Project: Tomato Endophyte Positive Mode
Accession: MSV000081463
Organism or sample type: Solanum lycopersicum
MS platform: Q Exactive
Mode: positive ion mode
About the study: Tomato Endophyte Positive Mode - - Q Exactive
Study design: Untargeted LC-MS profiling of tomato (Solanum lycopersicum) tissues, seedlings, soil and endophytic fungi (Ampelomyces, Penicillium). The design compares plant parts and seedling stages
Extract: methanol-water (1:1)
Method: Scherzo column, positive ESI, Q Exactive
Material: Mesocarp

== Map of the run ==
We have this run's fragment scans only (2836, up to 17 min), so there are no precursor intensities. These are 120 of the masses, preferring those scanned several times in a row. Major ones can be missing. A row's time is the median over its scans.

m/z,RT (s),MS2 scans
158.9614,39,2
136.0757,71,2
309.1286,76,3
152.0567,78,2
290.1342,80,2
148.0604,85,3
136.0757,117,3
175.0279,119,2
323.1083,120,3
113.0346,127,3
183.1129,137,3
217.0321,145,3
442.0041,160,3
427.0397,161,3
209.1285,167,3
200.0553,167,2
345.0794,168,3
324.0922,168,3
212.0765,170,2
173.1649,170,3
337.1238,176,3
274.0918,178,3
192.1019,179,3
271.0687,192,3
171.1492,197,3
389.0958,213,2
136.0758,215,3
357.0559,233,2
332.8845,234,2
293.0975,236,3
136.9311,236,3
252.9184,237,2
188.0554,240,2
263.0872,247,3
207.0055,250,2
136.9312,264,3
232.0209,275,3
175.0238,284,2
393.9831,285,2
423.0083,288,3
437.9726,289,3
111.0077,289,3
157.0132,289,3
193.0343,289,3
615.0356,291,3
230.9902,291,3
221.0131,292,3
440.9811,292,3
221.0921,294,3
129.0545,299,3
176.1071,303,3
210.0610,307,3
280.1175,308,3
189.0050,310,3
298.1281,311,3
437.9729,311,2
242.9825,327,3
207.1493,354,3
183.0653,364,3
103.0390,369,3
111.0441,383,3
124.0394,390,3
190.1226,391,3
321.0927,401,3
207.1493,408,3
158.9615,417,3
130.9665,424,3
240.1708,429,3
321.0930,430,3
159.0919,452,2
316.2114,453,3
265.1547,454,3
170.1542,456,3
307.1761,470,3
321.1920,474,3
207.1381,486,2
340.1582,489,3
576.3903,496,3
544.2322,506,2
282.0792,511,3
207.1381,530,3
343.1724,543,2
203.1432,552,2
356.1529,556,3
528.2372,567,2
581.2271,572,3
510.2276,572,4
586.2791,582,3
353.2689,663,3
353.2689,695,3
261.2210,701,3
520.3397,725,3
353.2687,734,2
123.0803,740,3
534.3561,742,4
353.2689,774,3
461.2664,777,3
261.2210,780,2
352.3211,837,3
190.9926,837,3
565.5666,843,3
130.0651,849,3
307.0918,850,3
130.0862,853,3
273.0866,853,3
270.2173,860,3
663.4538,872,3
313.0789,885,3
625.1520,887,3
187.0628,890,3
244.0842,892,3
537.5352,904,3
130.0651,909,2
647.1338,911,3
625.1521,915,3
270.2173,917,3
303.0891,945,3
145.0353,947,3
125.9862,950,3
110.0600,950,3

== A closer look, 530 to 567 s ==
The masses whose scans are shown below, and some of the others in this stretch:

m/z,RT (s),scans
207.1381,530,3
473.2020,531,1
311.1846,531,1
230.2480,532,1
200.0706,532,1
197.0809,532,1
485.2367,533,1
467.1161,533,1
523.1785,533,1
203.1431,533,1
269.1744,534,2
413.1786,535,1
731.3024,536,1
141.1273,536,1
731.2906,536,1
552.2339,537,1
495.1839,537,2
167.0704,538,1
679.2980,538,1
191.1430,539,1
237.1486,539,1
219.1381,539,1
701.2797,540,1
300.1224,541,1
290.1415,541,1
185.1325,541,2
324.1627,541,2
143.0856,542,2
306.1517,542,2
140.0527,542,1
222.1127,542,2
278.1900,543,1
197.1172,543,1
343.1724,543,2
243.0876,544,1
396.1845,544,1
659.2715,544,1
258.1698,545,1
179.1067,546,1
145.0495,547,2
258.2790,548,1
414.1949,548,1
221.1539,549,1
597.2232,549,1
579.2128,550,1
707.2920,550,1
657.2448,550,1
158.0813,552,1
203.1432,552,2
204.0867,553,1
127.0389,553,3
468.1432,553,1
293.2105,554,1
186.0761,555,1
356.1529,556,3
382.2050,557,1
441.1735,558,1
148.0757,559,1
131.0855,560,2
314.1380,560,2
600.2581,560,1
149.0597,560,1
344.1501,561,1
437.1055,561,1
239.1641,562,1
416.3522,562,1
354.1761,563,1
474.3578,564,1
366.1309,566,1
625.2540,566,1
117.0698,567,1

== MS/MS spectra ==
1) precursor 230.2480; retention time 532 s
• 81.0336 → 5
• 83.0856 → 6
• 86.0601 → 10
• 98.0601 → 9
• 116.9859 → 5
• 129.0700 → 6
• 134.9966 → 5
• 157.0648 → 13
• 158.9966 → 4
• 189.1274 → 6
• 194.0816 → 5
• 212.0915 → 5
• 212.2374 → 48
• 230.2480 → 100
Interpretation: Composition C14H32NO+; not identified further.

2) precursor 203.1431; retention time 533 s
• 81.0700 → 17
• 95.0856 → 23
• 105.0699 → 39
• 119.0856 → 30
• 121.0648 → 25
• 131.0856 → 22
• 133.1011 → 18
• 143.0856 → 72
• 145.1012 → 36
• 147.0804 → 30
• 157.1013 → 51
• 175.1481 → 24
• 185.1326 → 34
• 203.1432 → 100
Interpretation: Composition C14H19O+; not identified further. (p = 1.00).
Peak assignments:
- 203.1432 = precursor
- 185.1326 = C14H17+
- 175.1481 = C13H19+
- 157.1013 = C12H13+
- 147.0804 = C10H11O+
- 145.1012 = C11H13+
- 143.0856 = C11H11+
- 133.1011 = C10H13+
- 131.0856 = C10H11+
- 121.0648 = C8H9O+
- 119.0856 = C9H11+
- 105.0699 = C8H9+
- 95.0856 = C7H11+
- 81.0700 = C6H9+

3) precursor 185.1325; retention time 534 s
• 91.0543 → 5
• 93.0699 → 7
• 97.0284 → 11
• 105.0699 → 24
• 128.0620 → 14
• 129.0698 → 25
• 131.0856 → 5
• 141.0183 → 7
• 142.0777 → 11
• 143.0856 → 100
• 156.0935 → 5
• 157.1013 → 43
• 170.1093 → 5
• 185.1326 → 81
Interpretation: Composition C14H17+; not identified further. (p = 1.00).
Peak assignments:
- 185.1326 = precursor
- 157.1013 = C12H13+
- 143.0856 = C11H11+
- 142.0777 = C11H10+•
- 131.0856 = C10H11+
- 129.0698 = C10H9+
- 128.0620 = C10H8+•
- 105.0699 = C8H9+
- 93.0699 = C7H9+
- 91.0543 = C7H7+

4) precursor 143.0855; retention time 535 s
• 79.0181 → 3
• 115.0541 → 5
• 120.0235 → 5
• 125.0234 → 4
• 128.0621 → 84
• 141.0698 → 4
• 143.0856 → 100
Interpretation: Composition C11H11+; not identified further. Possibly formed in the source. (p = 0.98).
Peak assignments:
- 143.0856 = precursor
- 128.0621 = C10H8+•
- 115.0541 = C9H7+

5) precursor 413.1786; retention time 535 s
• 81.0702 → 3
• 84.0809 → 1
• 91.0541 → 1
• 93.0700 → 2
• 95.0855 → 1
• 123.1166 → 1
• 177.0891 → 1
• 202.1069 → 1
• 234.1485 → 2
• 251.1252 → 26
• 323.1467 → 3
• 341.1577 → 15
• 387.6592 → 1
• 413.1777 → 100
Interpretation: Neutral losses: C6H10O5 to 251.1252. By mass alone: 95.0855 C7H11+, 93.0700 C7H9+, 81.0702 C6H9+.

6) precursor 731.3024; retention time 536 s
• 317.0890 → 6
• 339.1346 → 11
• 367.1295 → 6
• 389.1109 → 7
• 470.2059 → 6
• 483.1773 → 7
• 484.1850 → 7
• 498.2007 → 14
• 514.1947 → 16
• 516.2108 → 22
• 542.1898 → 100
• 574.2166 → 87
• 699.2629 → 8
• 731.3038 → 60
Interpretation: Tentative formulas, best first: C36H47N2O14+ 0.17.

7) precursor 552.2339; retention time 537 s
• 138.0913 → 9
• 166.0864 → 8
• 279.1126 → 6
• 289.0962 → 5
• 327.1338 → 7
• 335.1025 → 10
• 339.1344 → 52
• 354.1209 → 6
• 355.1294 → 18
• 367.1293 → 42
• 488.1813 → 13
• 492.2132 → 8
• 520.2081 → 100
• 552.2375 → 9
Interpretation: Ion C29H34N3O8+, likely [M+H]+ of C29H33N3O8; structure open. (p = 0.76).
Peak assignments:
- 552.2375 = precursor
- 520.2081 = C28H30N3O7+
- 492.2132 = C27H30N3O6+
- 488.1813 = C27H26N3O6+
- 367.1293 = C20H19N2O5+
- 355.1294 = C19H19N2O5+
- 339.1344 = C19H19N2O4+
- 335.1025 = C19H15N2O4+
- 327.1338 = C18H19N2O4+
- 289.0962 = C18H13N2O2+
- 279.1126 = C17H15N2O2+
- 166.0864 = C9H12NO2+
- 138.0913 = C8H12NO+

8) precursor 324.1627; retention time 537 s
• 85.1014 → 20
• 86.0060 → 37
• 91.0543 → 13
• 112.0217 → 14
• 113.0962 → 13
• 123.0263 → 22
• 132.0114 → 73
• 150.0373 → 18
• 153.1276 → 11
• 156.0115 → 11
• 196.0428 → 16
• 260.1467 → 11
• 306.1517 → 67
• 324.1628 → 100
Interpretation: Ion C17H26NO3S+, likely [M+H]+ of C17H25NO3S; structure open. (p = 0.77).
Chance of each structure for C17H25NO3S [M+H]+:
- 0.14 CCCCCCC(=O)C=CC=CC=CC1NC(C(=O)O)CS1 (in silico)
- 0.86 none of these
Peak assignments:
- 324.1628 = precursor
- 306.1517 = C17H24NO2S+
- 260.1467 = C16H22NS+
- 196.0428 = C9H10NO2S+
- 156.0115 = C6H6NO2S+
- 153.1276 = C10H17O+
- 150.0373 = C8H8NS+
- 132.0114 = C4H6NO2S+
- 123.0263 = C7H7S+
- 113.0962 = C7H13O+
- 112.0217 = C5H6NS+
- 91.0543 = C7H7+
- 86.0060 = C3H4NS+
- 85.1014 = C6H13+

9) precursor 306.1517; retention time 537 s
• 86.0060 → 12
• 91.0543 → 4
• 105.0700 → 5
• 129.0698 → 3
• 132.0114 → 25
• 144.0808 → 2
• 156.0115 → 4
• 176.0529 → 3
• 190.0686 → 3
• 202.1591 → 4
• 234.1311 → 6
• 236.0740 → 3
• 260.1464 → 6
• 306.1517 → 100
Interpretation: Comes out with scan 8, and the two masses fit one molecule, C17H25NO3S, as [M+H]+ there and [M+H-H2O]+ here. So this ion is probably C17H24NO2S+.
Peak assignments:
- 306.1517 = precursor
- 260.1464 = C16H22NS+
- 236.0740 = C12H14NO2S+
- 234.1311 = C14H20NS+
- 202.1591 = C14H20N+
- 190.0686 = C11H12NS+
- 176.0529 = C10H10NS+
- 156.0115 = C6H6NO2S+
- 144.0808 = C10H10N+
- 132.0114 = C4H6NO2S+
- 129.0698 = C10H9+
- 105.0700 = C8H9+
- 91.0543 = C7H7+
- 86.0060 = C3H4NS+

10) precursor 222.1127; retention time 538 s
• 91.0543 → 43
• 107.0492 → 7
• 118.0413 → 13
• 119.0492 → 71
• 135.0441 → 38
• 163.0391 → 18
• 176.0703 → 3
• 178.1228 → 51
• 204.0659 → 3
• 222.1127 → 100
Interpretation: Composition C12H16NO3+; not identified further. (p = 1.00).
Peak assignments:
- 222.1127 = precursor
- 178.1228 = C11H16NO+
- 176.0703 = C10H10NO2+
- 163.0391 = C9H7O3+
- 135.0441 = C8H7O2+
- 119.0492 = C8H7O+
- 118.0413 = C8H6O+•
- 107.0492 = C7H7O+
- 91.0543 = C7H7+

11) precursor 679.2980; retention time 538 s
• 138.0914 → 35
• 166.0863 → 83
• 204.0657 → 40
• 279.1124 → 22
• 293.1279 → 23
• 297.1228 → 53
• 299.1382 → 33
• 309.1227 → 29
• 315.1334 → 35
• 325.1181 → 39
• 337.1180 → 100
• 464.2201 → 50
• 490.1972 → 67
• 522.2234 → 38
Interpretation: Tentatively Hv-NCC-1, COC(=O)C1C(=O)c2c([nH]c(Cc3[nH]c(C=O)c(C)c3CCO)c2C)C1c1[nH]c(CC2NC(=O)C(C(O)CO)=C2C)c(C)c1CCC(=O)O (C35H42N4O10, [M+H]+). (p = 0.58).
Chance of each structure for C35H42N4O10 [M+H]+:
- 0.58 Hv-NCC-1, COC(=O)C1C(=O)c2c([nH]c(Cc3[nH]c(C=O)c(C)c3CCO)c2C)C1c1[nH]c(CC2NC(=O)C(C(O)CO)=C2C)c(C)c1CCC(=O)O
- 0.42 none of these
Peak assignments:
- 522.2234 = C28H32N3O7+
- 490.1972 = C27H28N3O6+
- 337.1180 = C19H17N2O4+
- 325.1181 = C18H17N2O4+
- 315.1334 = C17H19N2O4+
- 309.1227 = C18H17N2O3+
- 299.1382 = C17H19N2O3+
- 297.1228 = C17H17N2O3+
- 293.1279 = C18H17N2O2+
- 279.1124 = C17H15N2O2+
- 204.0657 = C11H10NO3+
- 166.0863 = C9H12NO2+
- 138.0914 = C8H12NO+

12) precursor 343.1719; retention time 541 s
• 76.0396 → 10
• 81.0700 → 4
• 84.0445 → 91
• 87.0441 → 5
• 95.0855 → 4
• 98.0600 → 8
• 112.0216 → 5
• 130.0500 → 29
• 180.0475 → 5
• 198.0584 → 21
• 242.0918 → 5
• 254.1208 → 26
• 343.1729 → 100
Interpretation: By mass alone: 130.0500 C5H8NO3+, 98.0600 C5H8NO+, 87.0441 C4H7O2+, 84.0445 C4H6NO+, 76.0396 C2H6NO2+.

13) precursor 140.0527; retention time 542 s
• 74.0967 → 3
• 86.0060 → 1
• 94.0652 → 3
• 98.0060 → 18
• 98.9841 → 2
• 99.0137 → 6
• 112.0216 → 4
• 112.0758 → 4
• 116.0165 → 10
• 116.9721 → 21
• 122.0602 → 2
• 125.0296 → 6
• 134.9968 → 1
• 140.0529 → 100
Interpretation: Tentative composition C7H10NS+.

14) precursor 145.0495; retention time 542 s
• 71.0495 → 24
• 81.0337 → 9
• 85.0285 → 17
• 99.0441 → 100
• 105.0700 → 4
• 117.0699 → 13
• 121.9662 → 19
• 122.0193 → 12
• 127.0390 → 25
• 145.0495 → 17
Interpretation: Composition C6H9O4+; not identified further. (p = 1.00).
Peak assignments:
- 145.0495 = precursor
- 127.0390 = C6H7O3+
- 99.0441 = C5H7O2+
- 85.0285 = C4H5O2+
- 81.0337 = C5H5O+
- 71.0495 = C4H7O+

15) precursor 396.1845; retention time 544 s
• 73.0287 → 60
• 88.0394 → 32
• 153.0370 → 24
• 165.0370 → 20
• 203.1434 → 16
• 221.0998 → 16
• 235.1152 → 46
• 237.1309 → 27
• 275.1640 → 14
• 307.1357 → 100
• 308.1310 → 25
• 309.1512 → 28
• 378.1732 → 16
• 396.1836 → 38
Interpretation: [M+H]+ of C20H29NO5S; a weak lead is latrunculin B, CC1=CC(=O)OC2CC(CCC(C)C=CCC1)OC(O)(C1CSC(=O)N1)C2 or something close to it. A better scan would help confirm this. (p = 0.53).
Chance of each structure for C20H29NO5S [M+H]+:
- 0.32 latrunculin B, CC1=CC(=O)OC2CC(CCC(C)C=CCC1)OC(O)(C1CSC(=O)N1)C2
- 0.68 none of these
Peak assignments:
- 396.1836 = precursor
- 378.1732 = C20H28NO4S+
- 309.1512 = C17H25O3S+
- 308.1310 = C16H22NO3S+
- 307.1357 = C17H23O3S+
- 275.1640 = C17H23O3+
- 237.1309 = C14H21OS+
- 235.1152 = C14H19OS+
- 221.0998 = C13H17OS+
- 203.1434 = C14H19O+
- 165.0370 = C9H9OS+
- 153.0370 = C8H9OS+
- 88.0394 = C3H6NO2+
- 73.0287 = C3H5O2+

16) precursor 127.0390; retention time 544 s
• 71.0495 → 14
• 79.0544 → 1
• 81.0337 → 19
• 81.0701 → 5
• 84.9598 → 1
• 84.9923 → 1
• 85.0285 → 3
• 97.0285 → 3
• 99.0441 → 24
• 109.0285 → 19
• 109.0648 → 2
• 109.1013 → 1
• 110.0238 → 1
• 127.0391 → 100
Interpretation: Composition C6H7O3+; not identified further. (p = 1.00).
Peak assignments:
- 127.0391 = precursor
- 109.0285 = C6H5O2+
- 99.0441 = C5H7O2+
- 97.0285 = C5H5O2+
- 85.0285 = C4H5O2+
- 84.9923 = C3HO3+
- 81.0337 = C5H5O+
- 71.0495 = C4H7O+

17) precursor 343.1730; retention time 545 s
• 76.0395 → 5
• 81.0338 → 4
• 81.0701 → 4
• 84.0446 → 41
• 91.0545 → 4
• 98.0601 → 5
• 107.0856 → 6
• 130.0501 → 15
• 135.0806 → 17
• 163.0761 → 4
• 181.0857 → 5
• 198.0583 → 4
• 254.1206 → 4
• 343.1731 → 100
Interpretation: By mass alone: 135.0806 C9H11O+, 130.0501 C5H8NO3+, 107.0856 C8H11+, 98.0601 C5H8NO+, 91.0545 C7H7+, 84.0446 C4H6NO+, 81.0701 C6H9+, 81.0338 C5H5O+, 76.0395 C2H6NO2+.

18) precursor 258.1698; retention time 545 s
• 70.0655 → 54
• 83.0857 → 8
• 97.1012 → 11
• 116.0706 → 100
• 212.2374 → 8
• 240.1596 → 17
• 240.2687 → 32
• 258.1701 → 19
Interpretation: Ion C13H24NO4+, likely [M+H]+ of C13H23NO4; structure open. (p = 0.80).
Chance of each structure for C13H23NO4 [M+H]+:
- 0.15 CCCCCC(O)CC(=O)N1CCCC1C(=O)O (in silico)
- 0.85 none of these
Peak assignments:
- 258.1701 = precursor
- 240.1596 = C13H22NO3+
- 116.0706 = C5H10NO2+
- 97.1012 = C7H13+
- 83.0857 = C6H11+
- 70.0655 = C4H8N+

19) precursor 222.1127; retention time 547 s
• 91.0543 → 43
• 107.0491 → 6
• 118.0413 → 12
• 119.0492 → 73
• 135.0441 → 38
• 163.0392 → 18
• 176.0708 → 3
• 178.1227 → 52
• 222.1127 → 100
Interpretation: Composition C12H16NO3+; not identified further. (p = 1.00).
Peak assignments:
- 222.1127 = precursor
- 178.1227 = C11H16NO+
- 176.0708 = C10H10NO2+
- 163.0392 = C9H7O3+
- 135.0441 = C8H7O2+
- 119.0492 = C8H7O+
- 118.0413 = C8H6O+•
- 107.0491 = C7H7O+
- 91.0543 = C7H7+

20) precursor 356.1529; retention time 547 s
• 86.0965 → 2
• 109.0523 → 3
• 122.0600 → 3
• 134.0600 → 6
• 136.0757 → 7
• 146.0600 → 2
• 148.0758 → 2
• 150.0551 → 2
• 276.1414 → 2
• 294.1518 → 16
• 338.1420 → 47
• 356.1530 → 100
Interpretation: Neutral losses: H2O to 338.1420. Tentative formulas, best first: C17H26NO5S+ 0.88. If right, neutral C17H25NO5S, [M+H]+. If C17H26NO5S+: peaks explained: 338.1420 C17H24NO4S+, 294.1518 C16H24NO2S+, 276.1414 C16H22NOS+, 150.0551 C8H8NO2+, 148.0758 C9H10NO+, 146.0600 C9H8NO+, 136.0757 C8H10NO+, 134.0600 C8H8NO+, 122.0600 C7H8NO+, 86.0965 C5H12N+.

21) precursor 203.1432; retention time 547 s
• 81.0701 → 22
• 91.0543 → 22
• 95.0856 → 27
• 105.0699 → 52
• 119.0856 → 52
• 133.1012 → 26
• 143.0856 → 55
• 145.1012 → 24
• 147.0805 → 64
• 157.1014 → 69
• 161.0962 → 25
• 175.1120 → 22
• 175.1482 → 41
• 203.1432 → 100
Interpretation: Level 3: related to the [M+H-H2O]+ ion of 8a-methyl-3,5-dimethylidene-dodecahydronaphtho[2,3-b]furan-2-one, C=C1C(=O)OC2CC3(C)CCCC(=C)C3CC12, with -C (-12.0000 Da). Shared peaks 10, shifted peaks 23. That gives C14H19O+. The scaffold is a hypothesis.
Peak assignments:
- 203.1432 = precursor
- 175.1482 = C13H19+
- 175.1120 = C12H15O+
- 161.0962 = C11H13O+
- 157.1014 = C12H13+
- 147.0805 = C10H11O+
- 145.1012 = C11H13+
- 143.0856 = C11H11+
- 133.1012 = C10H13+
- 119.0856 = C9H11+
- 105.0699 = C8H9+
- 95.0856 = C7H11+
- 91.0543 = C7H7+
- 81.0701 = C6H9+

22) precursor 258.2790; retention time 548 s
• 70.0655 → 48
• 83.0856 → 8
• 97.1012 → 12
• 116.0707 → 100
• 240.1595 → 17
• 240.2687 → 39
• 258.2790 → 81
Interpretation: Tentative composition C16H36NO+.

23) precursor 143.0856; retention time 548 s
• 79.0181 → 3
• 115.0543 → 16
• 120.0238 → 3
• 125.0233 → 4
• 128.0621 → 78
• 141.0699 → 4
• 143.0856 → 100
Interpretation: Composition C11H11+; not identified further. (p = 0.99).
Peak assignments:
- 143.0856 = precursor
- 128.0621 = C10H8+•
- 115.0543 = C9H7+

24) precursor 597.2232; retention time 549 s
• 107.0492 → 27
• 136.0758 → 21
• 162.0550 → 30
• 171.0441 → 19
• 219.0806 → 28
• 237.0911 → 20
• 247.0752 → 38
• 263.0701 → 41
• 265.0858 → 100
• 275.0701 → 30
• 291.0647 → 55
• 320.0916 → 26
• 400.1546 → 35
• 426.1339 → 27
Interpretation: By mass alone: 136.0758 C8H10NO+, 107.0492 C7H7O+. Tentative formulas, best first: C34H33N2O8+ 0.21.

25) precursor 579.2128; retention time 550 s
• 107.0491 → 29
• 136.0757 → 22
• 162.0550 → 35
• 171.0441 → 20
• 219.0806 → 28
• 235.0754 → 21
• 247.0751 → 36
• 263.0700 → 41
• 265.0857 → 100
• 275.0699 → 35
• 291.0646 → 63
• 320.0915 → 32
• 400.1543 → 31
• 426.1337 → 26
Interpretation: Tentative formulas, best first: C34H31N2O7+ 0.53. If right, neutral C34H30N2O7, [M+H]+. If C34H31N2O7+: fragments: 426.1337 C26H20NO5+, 400.1543 C25H22NO4+, 320.0915 C19H14NO4+, 291.0646 C18H11O4+, 275.0699 C18H11O3+, 265.0857 C17H13O3+, 263.0700 C17H11O3+, 247.0751 C17H11O2+, 235.0754 C16H11O2+, 219.0806 C16H11O+, 171.0441 C11H7O2+, 162.0550 C9H8NO2+, 136.0757 C8H10NO+, 107.0491 C7H7O+.

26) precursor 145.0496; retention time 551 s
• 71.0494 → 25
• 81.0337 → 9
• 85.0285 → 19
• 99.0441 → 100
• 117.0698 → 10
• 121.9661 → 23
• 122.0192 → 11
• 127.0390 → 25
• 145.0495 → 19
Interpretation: Composition C6H9O4+; not identified further. (p = 1.00).
Peak assignments:
- 145.0495 = precursor
- 127.0390 = C6H7O3+
- 99.0441 = C5H7O2+
- 85.0285 = C4H5O2+
- 81.0337 = C5H5O+
- 71.0494 = C4H7O+

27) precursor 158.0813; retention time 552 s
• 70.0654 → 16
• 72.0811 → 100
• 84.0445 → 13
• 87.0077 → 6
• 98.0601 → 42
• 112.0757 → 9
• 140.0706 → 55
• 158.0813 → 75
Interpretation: Composition C7H12NO3+; not identified further. Possibly formed in the source. (p = 0.98).
Peak assignments:
- 158.0813 = precursor
- 140.0706 = C7H10NO2+
- 112.0757 = C6H10NO+
- 98.0601 = C5H8NO+
- 87.0077 = C3H3O3+
- 84.0445 = C4H6NO+
- 72.0811 = C4H10N+
- 70.0654 = C4H8N+

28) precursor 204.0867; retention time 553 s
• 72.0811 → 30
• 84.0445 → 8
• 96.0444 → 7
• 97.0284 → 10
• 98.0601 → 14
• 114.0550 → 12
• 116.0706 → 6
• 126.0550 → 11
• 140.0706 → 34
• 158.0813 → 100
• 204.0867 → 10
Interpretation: Ion C8H14NO5+, likely [M+H]+ of C8H13NO5; structure open. (p = 0.95).
Chance of each structure for C8H13NO5 [M+H]+:
- 0.50 2-[(2-carboxyacetyl)amino]-3-methylbutanoic acid, CC(C)C(NC(=O)CC(=O)O)C(=O)O
- 0.50 none of these
Peak assignments:
- 204.0867 = precursor
- 158.0813 = C7H12NO3+
- 140.0706 = C7H10NO2+
- 126.0550 = C6H8NO2+
- 116.0706 = C5H10NO2+
- 114.0550 = C5H8NO2+
- 98.0601 = C5H8NO+
- 97.0284 = C5H5O2+
- 96.0444 = C5H6NO+
- 84.0445 = C4H6NO+
- 72.0811 = C4H10N+

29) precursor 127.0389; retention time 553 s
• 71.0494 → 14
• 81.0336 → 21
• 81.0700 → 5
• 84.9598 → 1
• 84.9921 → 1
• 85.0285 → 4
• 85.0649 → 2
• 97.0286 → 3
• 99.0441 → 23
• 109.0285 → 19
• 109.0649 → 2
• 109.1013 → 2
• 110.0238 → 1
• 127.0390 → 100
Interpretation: Composition C6H7O3+; not identified further. (p = 1.00).
Peak assignments:
- 127.0390 = precursor
- 109.0285 = C6H5O2+
- 99.0441 = C5H7O2+
- 97.0286 = C5H5O2+
- 85.0285 = C4H5O2+
- 84.9921 = C3HO3+
- 81.0336 = C5H5O+
- 71.0494 = C4H7O+

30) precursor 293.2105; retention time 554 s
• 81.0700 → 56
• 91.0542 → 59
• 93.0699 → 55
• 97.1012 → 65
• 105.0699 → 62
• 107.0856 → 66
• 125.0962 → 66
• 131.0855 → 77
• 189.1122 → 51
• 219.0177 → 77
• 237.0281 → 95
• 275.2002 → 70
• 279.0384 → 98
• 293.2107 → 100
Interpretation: Composition C18H29O3+; not identified further. (p = 0.98).
Peak assignments:
- 293.2107 = precursor
- 275.2002 = C18H27O2+
- 131.0855 = C10H11+
- 125.0962 = C8H13O+
- 107.0856 = C8H11+
- 105.0699 = C8H9+
- 97.1012 = C7H13+
- 93.0699 = C7H9+
- 91.0542 = C7H7+
- 81.0700 = C6H9+

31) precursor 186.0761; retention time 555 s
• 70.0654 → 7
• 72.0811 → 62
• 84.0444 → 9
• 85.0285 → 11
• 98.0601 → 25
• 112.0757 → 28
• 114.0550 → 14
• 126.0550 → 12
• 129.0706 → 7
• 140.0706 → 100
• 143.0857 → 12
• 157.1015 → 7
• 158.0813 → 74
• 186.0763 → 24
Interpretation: Composition C8H12NO4+; not identified further. (p = 1.00).
Chance of each structure for C8H13NO5 [M+H-H2O]+:
- 0.20 2-[(2-carboxyacetyl)amino]-3-methylbutanoic acid, CC(C)C(NC(=O)CC(=O)O)C(=O)O
- 0.80 none of these
Peak assignments:
- 186.0763 = precursor
- 158.0813 = C7H12NO3+
- 140.0706 = C7H10NO2+
- 126.0550 = C6H8NO2+
- 114.0550 = C5H8NO2+
- 112.0757 = C6H10NO+
- 98.0601 = C5H8NO+
- 85.0285 = C4H5O2+
- 84.0444 = C4H6NO+
- 72.0811 = C4H10N+
- 70.0654 = C4H8N+

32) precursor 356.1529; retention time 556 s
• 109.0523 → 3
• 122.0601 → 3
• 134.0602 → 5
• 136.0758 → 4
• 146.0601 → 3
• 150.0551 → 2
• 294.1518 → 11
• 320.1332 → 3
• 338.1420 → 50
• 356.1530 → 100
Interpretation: Neutral losses: H2O to 338.1420. Tentative formulas, best first: C17H26NO5S+ 0.88. If right, neutral C17H25NO5S, [M+H]+. If C17H26NO5S+: assigned ions: 338.1420 C17H24NO4S+, 294.1518 C16H24NO2S+, 150.0551 C8H8NO2+, 146.0601 C9H8NO+, 136.0758 C8H10NO+, 134.0602 C8H8NO+, 122.0601 C7H8NO+.

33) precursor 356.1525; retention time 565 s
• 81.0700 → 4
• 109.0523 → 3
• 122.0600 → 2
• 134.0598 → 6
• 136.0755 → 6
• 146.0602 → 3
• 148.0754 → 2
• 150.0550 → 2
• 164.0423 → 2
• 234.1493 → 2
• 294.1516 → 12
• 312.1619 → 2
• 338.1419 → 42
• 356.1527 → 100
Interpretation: Neutral losses: H2O to 338.1419. Tentative formulas, best first: C17H26NO5S+ 0.89. If right, neutral C17H25NO5S, [M+H]+. If C17H26NO5S+: peaks explained: 338.1419 C17H24NO4S+, 312.1619 C16H26NO3S+, 294.1516 C16H24NO2S+, 234.1493 C14H20NO2+, 150.0550 C8H8NO2+, 148.0754 C9H10NO+, 146.0602 C9H8NO+, 136.0755 C8H10NO+, 134.0598 C8H8NO+, 122.0600 C7H8NO+, 81.0700 C6H9+.

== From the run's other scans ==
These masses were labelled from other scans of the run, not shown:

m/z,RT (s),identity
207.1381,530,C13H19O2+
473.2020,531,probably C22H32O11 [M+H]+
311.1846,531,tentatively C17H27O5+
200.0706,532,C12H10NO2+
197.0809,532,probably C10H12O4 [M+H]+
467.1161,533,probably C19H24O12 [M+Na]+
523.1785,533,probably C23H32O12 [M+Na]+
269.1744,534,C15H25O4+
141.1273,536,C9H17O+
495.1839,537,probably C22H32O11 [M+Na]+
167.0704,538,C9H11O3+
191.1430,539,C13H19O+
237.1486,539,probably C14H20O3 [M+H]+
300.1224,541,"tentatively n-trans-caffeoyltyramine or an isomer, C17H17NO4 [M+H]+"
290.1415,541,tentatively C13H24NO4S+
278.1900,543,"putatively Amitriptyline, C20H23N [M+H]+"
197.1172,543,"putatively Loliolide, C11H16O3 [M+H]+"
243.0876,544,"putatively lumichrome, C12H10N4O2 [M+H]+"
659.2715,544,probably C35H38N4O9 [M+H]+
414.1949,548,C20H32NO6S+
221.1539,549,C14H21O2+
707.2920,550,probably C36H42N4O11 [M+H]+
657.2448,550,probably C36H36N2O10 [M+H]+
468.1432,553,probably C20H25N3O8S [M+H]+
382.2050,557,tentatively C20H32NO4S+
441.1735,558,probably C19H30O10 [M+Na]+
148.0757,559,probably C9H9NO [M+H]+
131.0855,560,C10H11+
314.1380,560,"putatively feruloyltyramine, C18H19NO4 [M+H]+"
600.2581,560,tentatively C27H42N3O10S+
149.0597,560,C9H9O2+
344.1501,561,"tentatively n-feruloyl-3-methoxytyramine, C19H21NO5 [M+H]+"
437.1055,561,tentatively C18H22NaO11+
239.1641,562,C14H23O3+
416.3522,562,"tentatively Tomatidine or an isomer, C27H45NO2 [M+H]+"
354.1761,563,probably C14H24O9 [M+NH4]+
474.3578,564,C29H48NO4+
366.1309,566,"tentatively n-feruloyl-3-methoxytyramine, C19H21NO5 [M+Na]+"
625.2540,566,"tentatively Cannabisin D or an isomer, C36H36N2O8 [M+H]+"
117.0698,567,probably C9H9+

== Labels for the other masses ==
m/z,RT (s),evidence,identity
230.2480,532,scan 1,probably C14H32NO+
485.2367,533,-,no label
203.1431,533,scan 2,C14H19O+
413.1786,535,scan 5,no label
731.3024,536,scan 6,no label
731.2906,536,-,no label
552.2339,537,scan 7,probably C29H33N3O8 [M+H]+
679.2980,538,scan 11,"tentatively Hv-NCC-1, C35H42N4O10 [M+H]+"
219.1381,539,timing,probably [M+H-H2O]+ of the molecule that gives 237.1486 (C14H20O3)
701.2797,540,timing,probably [M+Na]+ of the molecule that gives 679.2980 (tentatively Hv-NCC-1)
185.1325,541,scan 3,C14H17+
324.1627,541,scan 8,probably C17H25NO3S [M+H]+
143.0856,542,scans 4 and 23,probably C11H11+
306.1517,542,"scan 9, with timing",probably [M+H-H2O]+ of the molecule that gives 324.1627 (C17H25NO3S)
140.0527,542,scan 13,tentatively C7H10NS+
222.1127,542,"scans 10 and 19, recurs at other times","C12H16NO3+ (perhaps background, or a peak's tail)"
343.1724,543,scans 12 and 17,no label
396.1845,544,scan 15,"tentatively latrunculin B or an isomer, C20H29NO5S [M+H]+"
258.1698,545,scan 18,probably C13H23NO4 [M+H]+
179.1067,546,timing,probably [M+H-H2O]+ of the molecule that gives 197.1172 (putatively Loliolide)
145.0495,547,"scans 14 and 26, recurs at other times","C6H9O4+ (perhaps background, or a peak's tail)"
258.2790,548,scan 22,tentatively C16H36NO+
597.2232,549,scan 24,no label
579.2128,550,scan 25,no label
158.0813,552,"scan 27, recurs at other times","C7H12NO3+ (perhaps background, or a peak's tail)"
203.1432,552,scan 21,C14H19O+
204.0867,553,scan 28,probably C8H13NO5 [M+H]+
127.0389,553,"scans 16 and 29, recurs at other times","C6H7O3+ (perhaps background, or a peak's tail)"
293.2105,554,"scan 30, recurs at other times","C18H29O3+ (perhaps background, or a peak's tail)"
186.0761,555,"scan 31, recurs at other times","C8H12NO4+ (perhaps background, or a peak's tail)"
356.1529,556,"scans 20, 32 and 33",no label

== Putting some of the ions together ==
- At 538 s, 2 masses probably come from one molecule, tentatively Hv-NCC-1 (C35H42N4O10): 679.2980 [M+H]+ and 701.2797 [M+Na]+.
- At 539 s, 2 masses probably come from one molecule, C14H20O3: 237.1486 [M+H]+ and 219.1381 [M+H-H2O]+.
- At 541 s, 2 masses probably come from one molecule, C17H25NO3S: 324.1627 [M+H]+ and 306.1517 [M+H-H2O]+.
- At 543 s, 2 masses probably come from one molecule, putatively Loliolide (C11H16O3): 197.1172 [M+H]+ and 179.1067 [M+H-H2O]+.